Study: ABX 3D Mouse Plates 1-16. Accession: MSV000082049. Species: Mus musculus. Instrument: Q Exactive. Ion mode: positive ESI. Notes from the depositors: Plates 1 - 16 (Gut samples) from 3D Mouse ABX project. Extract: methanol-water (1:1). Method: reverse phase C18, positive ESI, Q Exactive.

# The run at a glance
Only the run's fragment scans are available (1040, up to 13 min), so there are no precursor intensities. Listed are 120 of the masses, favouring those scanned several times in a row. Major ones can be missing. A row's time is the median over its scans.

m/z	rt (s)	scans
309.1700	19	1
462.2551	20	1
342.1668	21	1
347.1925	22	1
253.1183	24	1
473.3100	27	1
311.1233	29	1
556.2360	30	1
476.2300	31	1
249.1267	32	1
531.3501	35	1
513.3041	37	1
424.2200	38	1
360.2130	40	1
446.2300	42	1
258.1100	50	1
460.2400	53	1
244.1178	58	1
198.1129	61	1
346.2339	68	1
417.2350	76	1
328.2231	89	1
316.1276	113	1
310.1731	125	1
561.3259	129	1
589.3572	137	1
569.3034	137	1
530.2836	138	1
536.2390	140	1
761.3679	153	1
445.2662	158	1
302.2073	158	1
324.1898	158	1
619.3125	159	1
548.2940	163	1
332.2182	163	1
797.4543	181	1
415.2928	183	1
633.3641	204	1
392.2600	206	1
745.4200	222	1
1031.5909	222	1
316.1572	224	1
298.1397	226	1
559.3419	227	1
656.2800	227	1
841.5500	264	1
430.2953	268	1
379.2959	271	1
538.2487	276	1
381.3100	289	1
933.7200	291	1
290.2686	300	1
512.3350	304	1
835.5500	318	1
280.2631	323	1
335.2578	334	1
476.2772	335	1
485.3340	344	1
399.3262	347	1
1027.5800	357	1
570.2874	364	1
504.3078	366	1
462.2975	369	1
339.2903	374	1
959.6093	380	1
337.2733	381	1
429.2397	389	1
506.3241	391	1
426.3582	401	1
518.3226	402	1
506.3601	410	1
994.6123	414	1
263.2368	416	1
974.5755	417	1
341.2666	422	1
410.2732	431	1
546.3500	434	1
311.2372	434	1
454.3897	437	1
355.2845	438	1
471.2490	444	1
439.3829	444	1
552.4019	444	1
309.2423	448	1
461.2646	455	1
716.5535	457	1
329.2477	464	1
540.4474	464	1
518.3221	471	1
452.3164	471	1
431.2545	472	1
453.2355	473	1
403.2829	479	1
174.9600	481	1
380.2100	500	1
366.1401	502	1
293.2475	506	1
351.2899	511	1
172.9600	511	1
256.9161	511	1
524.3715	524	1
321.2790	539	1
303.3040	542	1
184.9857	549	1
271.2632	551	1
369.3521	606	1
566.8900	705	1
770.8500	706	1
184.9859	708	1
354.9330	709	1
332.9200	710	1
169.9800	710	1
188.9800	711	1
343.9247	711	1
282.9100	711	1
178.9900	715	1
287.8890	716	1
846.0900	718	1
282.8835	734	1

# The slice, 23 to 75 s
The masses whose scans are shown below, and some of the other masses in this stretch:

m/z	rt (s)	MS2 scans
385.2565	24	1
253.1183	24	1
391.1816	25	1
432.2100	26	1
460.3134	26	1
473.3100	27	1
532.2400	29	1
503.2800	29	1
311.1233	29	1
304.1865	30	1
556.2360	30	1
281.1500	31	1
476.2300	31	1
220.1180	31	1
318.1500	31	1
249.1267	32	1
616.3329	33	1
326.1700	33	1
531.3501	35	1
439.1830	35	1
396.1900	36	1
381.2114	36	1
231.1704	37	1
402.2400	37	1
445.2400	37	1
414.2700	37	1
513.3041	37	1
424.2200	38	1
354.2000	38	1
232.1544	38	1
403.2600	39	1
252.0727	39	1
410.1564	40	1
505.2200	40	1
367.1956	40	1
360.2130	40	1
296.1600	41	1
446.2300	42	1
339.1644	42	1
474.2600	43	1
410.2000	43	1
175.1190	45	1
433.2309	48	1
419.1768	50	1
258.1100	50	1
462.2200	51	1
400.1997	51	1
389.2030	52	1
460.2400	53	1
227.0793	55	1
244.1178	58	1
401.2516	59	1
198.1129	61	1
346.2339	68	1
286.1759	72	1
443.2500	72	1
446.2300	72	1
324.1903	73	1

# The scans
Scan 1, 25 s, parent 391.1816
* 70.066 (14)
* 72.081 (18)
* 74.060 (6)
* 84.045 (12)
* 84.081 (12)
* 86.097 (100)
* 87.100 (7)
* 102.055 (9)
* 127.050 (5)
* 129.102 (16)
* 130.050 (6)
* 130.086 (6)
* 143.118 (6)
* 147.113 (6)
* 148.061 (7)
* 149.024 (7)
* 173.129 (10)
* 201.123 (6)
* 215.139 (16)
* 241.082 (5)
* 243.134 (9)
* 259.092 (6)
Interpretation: Fragments with one fitting formula: 129.102 C6H13N2O+, 86.097 C5H12N+, 84.081 C5H10N+, 72.081 C4H10N+, 70.066 C4H8N+. Often a marker: 86.097 (leucine or isoleucine immonium); isomers are possible. Tentative formulas, best first: C15H27N4O8+, score 0.23; C17H32N2O4PS+, score 0.14.

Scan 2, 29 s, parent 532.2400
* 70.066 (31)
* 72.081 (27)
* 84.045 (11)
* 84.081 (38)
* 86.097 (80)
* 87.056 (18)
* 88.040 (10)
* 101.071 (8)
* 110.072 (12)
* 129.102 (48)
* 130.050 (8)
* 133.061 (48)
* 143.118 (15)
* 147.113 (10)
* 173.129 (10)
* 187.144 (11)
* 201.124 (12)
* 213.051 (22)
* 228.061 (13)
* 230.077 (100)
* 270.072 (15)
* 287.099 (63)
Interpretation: Fragments with one fitting formula: 129.102 C6H13N2O+, 86.097 C5H12N+, 84.081 C5H10N+, 72.081 C4H10N+, 70.066 C4H8N+. Often a marker: 84.081 (lysine or pipecolate immonium), 70.066 (proline immonium); isomers are possible. Tentative formulas, best first: C25H34N5O8+, score 0.11.

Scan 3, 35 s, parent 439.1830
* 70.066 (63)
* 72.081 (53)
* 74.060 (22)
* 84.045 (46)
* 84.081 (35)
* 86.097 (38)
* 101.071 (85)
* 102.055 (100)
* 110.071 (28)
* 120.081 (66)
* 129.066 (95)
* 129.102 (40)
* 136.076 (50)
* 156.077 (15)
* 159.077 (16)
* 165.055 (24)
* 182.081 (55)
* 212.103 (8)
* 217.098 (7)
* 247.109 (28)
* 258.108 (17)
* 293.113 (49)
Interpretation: Tentatively Glu-Gln-Tyr, NC(=O)CCC(NC(=O)C(N)CCC(=O)O)C(=O)NC(Cc1ccc(O)cc1)C(=O)O or a related isomer (C19H26N4O8, [M+H]+). (p = 0.52)

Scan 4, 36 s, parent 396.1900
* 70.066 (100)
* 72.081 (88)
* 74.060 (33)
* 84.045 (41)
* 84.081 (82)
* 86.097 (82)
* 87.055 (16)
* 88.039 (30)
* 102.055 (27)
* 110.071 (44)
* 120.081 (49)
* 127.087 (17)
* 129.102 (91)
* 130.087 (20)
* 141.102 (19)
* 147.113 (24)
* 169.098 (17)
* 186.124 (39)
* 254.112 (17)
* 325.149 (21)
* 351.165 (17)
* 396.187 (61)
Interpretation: Fragments with one fitting formula: 129.102 C6H13N2O+, 86.097 C5H12N+, 84.081 C5H10N+, 72.081 C4H10N+, 70.066 C4H8N+. Often a marker: 86.097 (leucine or isoleucine immonium), 84.081 (lysine or pipecolate immonium), 70.066 (proline immonium); isomers are possible.

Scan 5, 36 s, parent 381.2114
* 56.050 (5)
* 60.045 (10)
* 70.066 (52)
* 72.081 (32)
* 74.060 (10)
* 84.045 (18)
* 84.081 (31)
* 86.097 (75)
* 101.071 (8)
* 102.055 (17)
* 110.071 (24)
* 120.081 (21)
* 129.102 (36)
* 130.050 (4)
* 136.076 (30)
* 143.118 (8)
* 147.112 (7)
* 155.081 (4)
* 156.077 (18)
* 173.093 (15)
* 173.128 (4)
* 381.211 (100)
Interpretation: Fragments with one fitting formula: 129.102 C6H13N2O+, 86.097 C5H12N+, 84.081 C5H10N+, 72.081 C4H10N+, 70.066 C4H8N+. Often a marker: 86.097 (leucine or isoleucine immonium), 84.081 (lysine or pipecolate immonium), 70.066 (proline immonium); isomers are possible.

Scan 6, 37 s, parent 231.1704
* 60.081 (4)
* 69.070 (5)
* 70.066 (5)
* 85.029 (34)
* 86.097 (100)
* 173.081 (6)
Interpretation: Ion C11H23N2O3+, likely [M+H]+ of C11H22N2O3; structure open. (p = 0.95). Class: Carboxylic acids and derivatives.
Ranked candidates for C11H22N2O3 [M+H]+:
H-Ile-Val-OH, CCC(C)C(N)C(=O)NC(C(=O)O)C(C)C: 11%
Leucylvaline, CC(C)CC(N)C(=O)NC(C(=O)O)C(C)C: 5%
not listed: 84%

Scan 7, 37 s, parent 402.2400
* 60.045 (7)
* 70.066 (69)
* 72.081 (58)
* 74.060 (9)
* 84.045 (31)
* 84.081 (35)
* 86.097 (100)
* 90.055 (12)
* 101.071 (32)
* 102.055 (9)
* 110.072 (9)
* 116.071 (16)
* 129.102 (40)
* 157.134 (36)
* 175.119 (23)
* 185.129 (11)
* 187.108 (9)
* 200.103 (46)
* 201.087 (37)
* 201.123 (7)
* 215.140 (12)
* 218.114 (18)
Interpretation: Fragments with one fitting formula: 157.134 C8H17N2O+, 129.102 C6H13N2O+, 86.097 C5H12N+, 72.081 C4H10N+, 70.066 C4H8N+. Often a marker: 86.097 (leucine or isoleucine immonium), 70.066 (proline immonium); isomers are possible. Tentative formulas, best first: C22H32N3O4+, score 0.09.

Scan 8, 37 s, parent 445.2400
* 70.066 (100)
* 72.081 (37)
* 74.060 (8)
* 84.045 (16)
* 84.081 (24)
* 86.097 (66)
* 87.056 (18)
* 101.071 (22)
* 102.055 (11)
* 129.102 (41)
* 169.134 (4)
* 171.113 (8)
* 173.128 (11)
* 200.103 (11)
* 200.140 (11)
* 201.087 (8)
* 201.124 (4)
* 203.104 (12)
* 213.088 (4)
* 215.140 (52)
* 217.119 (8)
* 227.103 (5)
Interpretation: Ion C18H33N6O7+, likely [M+H]+ of C18H32N6O7; structure open. A better scan would help confirm this. (p = 0.83).
Ranked candidates for C18H32N6O7 [M+H]+:
CC(N)C(=O)NC(CC(N)=O)C(=O)NC(C(=O)NC(C)C(=O)NC(C)C(=O)O)C(C)C (in silico): 12%
not listed: 88%

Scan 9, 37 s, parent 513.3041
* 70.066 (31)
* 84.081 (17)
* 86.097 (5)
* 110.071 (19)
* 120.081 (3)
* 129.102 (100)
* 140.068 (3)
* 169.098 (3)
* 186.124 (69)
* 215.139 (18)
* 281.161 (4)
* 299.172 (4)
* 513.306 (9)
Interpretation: Tentative composition C23H41N6O7+. Another ion of the same compound would help confirm this. (p = 0.63)

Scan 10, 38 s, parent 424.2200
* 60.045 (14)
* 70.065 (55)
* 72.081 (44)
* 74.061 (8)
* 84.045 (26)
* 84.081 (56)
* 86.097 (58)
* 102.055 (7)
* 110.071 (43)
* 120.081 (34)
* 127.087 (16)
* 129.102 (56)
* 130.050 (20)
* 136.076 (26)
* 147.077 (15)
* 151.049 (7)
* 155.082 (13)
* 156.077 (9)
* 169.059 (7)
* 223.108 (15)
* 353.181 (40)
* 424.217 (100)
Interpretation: Fragments with one fitting formula: 129.102 C6H13N2O+, 86.097 C5H12N+, 84.081 C5H10N+, 72.081 C4H10N+, 70.065 C4H8N+. Often a marker: 86.097 (leucine or isoleucine immonium), 84.081 (lysine or pipecolate immonium), 70.065 (proline immonium); isomers are possible. Tentative formulas, best first: C19H30N5O6+, score 0.10.

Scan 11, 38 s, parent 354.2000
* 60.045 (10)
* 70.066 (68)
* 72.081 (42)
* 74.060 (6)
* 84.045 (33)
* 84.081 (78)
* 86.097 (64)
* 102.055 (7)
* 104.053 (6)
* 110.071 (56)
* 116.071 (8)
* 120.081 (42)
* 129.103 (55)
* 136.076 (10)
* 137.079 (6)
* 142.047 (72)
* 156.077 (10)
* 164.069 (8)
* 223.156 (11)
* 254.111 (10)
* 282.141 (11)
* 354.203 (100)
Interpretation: Assigned ions: 142.047 C4H9NNaO3+, 86.097 C5H12N+, 84.081 C5H10N+, 70.066 C4H8N+. Ion C15H29N3NaO5+, likely [M+Na]+ of C15H29N3O5; structure open. (p = 0.87)

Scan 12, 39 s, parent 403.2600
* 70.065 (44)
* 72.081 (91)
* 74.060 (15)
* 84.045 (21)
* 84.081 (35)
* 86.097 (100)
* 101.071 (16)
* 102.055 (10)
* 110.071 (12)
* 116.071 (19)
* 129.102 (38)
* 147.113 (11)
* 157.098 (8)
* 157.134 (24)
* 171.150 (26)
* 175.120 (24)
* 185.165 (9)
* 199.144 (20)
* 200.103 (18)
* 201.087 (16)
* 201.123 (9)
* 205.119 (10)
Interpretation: Fragments with one fitting formula: 129.102 C6H13N2O+, 86.097 C5H12N+, 84.081 C5H10N+, 72.081 C4H10N+, 70.065 C4H8N+. Often a marker: 86.097 (leucine or isoleucine immonium), 84.081 (lysine or pipecolate immonium), 70.065 (proline immonium); isomers are possible. Tentative formulas, best first: C23H35N2O4+, score 0.26.

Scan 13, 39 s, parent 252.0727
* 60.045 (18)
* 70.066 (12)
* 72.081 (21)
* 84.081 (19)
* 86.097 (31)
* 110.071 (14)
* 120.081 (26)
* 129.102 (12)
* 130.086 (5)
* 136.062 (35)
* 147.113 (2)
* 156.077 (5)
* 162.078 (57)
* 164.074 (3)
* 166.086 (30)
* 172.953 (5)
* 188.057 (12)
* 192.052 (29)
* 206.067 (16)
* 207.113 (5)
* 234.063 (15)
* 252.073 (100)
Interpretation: Losses from the precursor: H2O to 234.063, CH2O2 to 206.067, C2H4O2 to 192.052, CH2O2 + H2O to 188.057. [M+H]+ of C9H9N5O4; best candidate, uncertain: 2-(9H-purin-6-ylamino)butanedioic acid, O=C(O)CC(Nc1ncnc2[nH]cnc12)C(=O)O. (p = 0.52). Class: Carboxylic acids and derivatives.
Ranked candidates for C9H9N5O4 [M+H]+:
2-(9H-purin-6-ylamino)butanedioic acid, O=C(O)CC(Nc1ncnc2[nH]cnc12)C(=O)O: 52%
O=C(O)CC(N=c1ncnc2[nH][nH]cc1-2)C(=O)O (in silico): 4%
not listed: 44%

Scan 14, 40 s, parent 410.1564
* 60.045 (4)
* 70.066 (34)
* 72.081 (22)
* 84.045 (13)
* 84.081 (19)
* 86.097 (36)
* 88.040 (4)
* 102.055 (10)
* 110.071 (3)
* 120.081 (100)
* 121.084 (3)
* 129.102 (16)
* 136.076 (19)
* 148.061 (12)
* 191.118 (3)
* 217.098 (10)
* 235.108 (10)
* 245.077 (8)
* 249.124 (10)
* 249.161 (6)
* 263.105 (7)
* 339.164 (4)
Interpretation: Fragment formulas: 120.081 C8H10N+, 86.097 C5H12N+, 70.066 C4H8N+. Tentatively Phe-Asp-Glu, NC(Cc1ccccc1)C(=O)NC(CC(=O)O)C(=O)NC(CCC(=O)O)C(=O)O or a related isomer (C18H23N3O8, [M+H]+). (p = 0.52). Class: Polypeptides.
Ranked candidates for C18H23N3O8 [M+H]+:
Phe-Asp-Glu, NC(Cc1ccccc1)C(=O)NC(CC(=O)O)C(=O)NC(CCC(=O)O)C(=O)O: 15%
not listed: 85%

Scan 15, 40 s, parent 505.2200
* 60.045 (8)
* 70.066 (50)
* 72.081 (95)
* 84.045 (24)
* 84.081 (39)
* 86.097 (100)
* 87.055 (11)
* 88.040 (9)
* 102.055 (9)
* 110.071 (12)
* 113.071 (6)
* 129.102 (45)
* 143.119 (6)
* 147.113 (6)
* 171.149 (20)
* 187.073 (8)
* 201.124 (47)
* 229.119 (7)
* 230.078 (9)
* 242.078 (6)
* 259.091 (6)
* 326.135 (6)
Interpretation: Fragments with one fitting formula: 129.102 C6H13N2O+, 86.097 C5H12N+, 84.081 C5H10N+, 72.081 C4H10N+, 70.066 C4H8N+. Often a marker: 86.097 (leucine or isoleucine immonium), 84.081 (lysine or pipecolate immonium), 70.066 (proline immonium); isomers are possible.

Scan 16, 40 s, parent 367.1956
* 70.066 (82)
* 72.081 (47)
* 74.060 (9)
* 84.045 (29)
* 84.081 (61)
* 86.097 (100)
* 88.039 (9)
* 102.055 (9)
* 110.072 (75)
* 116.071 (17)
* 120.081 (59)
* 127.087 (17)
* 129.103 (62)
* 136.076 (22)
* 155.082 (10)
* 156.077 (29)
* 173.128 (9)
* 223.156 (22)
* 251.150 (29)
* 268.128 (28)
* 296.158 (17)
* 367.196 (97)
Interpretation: Ion C15H28N4NaO5+, likely [M+Na]+ of C15H28N4O5; structure open. Another ion of the same compound would help confirm this. (p = 0.90)

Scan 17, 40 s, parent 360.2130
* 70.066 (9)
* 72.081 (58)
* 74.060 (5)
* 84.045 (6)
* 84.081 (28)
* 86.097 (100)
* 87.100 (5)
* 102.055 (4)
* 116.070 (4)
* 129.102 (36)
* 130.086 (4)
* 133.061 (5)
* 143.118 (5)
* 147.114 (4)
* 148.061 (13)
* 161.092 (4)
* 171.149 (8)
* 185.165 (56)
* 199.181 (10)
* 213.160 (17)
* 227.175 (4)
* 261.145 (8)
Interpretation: Peaks explained: 86.097 C5H12N+, 72.081 C4H10N+. Ion C16H30N3O6+, likely [M+H]+ of C16H29N3O6; structure open. (p = 0.98). Class: Polypeptides.
Ranked candidates for C16H29N3O6 [M+H]+:
Val-Ile-Glu, CCC(C)C(NC(=O)C(N)C(C)C)C(=O)NC(CCC(=O)O)C(=O)O: 6%
Leu-Val-Glu, CC(C)CC(N)C(=O)NC(C(=O)NC(CCC(=O)O)C(=O)O)C(C)C: 4%
Ile-Val-Glu, CCC(C)C(N)C(=O)NC(C(=O)NC(CCC(=O)O)C(=O)O)C(C)C: 4%
not listed: 86%

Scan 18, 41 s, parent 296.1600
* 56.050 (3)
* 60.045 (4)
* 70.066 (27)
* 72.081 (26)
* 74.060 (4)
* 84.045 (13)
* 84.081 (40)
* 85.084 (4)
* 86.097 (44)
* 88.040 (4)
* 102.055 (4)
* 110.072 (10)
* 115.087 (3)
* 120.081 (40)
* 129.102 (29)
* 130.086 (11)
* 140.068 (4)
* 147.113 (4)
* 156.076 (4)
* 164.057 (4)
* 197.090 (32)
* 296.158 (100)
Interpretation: Ion C12H23N3NaO4+, likely [M+Na]+ of C12H23N3O4; structure open. (p = 0.71)

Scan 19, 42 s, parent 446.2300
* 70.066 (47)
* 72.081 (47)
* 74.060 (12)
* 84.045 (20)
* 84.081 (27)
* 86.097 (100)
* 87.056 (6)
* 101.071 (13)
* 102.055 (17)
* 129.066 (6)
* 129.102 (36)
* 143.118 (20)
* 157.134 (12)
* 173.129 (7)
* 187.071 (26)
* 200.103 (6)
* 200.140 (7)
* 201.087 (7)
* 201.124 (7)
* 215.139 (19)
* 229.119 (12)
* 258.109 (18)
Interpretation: Fragments with one fitting formula: 129.102 C6H13N2O+, 86.097 C5H12N+, 84.081 C5H10N+, 72.081 C4H10N+, 70.066 C4H8N+. Often a marker: 86.097 (leucine or isoleucine immonium), 84.081 (lysine or pipecolate immonium), 70.066 (proline immonium); isomers are possible.

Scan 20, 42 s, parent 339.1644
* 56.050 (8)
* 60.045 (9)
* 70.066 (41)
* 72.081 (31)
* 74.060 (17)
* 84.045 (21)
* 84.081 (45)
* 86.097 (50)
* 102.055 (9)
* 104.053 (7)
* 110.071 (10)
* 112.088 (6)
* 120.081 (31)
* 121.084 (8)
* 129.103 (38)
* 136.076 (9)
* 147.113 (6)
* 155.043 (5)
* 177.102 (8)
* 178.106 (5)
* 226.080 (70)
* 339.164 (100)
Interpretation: Fragments: 226.080 C7H13N3NaO4+, 86.097 C5H12N+, 84.081 C5H10N+. Tentative composition C13H24N4NaO5+. (p = 0.53)

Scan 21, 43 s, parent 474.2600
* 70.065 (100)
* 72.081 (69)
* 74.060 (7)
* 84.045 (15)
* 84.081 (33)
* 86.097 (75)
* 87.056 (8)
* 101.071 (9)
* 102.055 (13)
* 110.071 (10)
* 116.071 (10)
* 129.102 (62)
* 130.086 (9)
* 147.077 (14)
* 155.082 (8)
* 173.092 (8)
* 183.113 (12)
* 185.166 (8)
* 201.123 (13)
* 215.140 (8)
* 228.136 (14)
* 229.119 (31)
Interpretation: Fragments with one fitting formula: 129.102 C6H13N2O+, 86.097 C5H12N+, 84.081 C5H10N+, 72.081 C4H10N+, 70.065 C4H8N+. Often a marker: 86.097 (leucine or isoleucine immonium), 84.081 (lysine or pipecolate immonium), 70.065 (proline immonium); isomers are possible. Tentative formulas, best first: C25H36N3O6+, score 0.42.

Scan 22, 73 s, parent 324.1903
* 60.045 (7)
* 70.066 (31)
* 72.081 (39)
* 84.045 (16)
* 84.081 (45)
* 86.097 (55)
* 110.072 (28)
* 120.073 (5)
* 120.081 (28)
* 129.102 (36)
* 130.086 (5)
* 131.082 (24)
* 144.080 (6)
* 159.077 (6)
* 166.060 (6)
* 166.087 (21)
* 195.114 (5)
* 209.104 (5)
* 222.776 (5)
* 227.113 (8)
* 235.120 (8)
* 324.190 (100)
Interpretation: Ion C14H27N3NaO4+, likely [M+Na]+ of C14H27N3O4; structure open. Another ion of the same compound would help confirm this. (p = 0.80)

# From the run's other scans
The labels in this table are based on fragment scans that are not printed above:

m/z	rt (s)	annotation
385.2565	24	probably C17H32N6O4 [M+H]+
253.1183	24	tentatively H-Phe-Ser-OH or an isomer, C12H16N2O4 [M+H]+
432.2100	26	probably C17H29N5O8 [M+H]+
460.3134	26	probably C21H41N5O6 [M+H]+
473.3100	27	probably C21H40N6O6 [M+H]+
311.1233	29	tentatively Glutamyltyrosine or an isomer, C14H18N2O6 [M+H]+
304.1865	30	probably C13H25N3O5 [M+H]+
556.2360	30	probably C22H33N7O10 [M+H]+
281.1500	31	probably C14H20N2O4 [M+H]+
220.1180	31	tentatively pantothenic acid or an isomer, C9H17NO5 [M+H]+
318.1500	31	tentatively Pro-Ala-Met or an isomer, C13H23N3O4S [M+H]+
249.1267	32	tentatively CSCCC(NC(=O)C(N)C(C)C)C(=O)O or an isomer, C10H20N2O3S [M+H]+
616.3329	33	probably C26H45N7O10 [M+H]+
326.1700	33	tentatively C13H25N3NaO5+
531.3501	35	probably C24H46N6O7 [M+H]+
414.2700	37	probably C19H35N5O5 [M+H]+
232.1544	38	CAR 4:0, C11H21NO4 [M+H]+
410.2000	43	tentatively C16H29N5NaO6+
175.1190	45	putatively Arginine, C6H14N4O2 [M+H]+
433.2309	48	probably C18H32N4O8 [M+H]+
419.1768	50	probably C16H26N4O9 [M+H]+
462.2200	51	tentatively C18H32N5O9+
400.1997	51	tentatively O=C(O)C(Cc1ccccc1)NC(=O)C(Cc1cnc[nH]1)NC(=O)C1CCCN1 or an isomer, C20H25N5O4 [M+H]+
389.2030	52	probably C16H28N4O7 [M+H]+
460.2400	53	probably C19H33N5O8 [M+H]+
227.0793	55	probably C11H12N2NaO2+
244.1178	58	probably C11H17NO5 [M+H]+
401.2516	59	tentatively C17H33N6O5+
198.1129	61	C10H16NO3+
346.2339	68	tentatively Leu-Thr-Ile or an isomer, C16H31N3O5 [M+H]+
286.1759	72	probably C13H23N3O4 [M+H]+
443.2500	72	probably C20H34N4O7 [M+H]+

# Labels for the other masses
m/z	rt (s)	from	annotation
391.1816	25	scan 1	unassigned
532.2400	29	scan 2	unassigned
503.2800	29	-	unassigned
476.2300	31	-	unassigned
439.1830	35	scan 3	tentatively Glu-Gln-Tyr or an isomer, C19H26N4O8 [M+H]+
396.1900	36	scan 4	unassigned
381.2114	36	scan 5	unassigned
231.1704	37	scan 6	probably C11H22N2O3 [M+H]+
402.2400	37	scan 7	unassigned
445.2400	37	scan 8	probably C18H32N6O7 [M+H]+
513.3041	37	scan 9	tentatively C23H41N6O7+
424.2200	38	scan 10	unassigned
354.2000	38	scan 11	probably C15H29N3O5 [M+Na]+
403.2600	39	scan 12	unassigned
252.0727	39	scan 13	tentatively 2-(9H-purin-6-ylamino)butanedioic acid, C9H9N5O4 [M+H]+
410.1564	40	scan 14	tentatively Phe-Asp-Glu or an isomer, C18H23N3O8 [M+H]+
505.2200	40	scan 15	unassigned
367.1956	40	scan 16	probably C15H28N4O5 [M+Na]+
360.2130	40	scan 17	probably C16H29N3O6 [M+H]+
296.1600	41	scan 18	probably C12H23N3O4 [M+Na]+
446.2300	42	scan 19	unassigned
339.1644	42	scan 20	tentatively C13H24N4NaO5+
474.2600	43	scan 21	unassigned
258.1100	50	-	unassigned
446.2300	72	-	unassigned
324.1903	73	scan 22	probably C14H27N3O4 [M+Na]+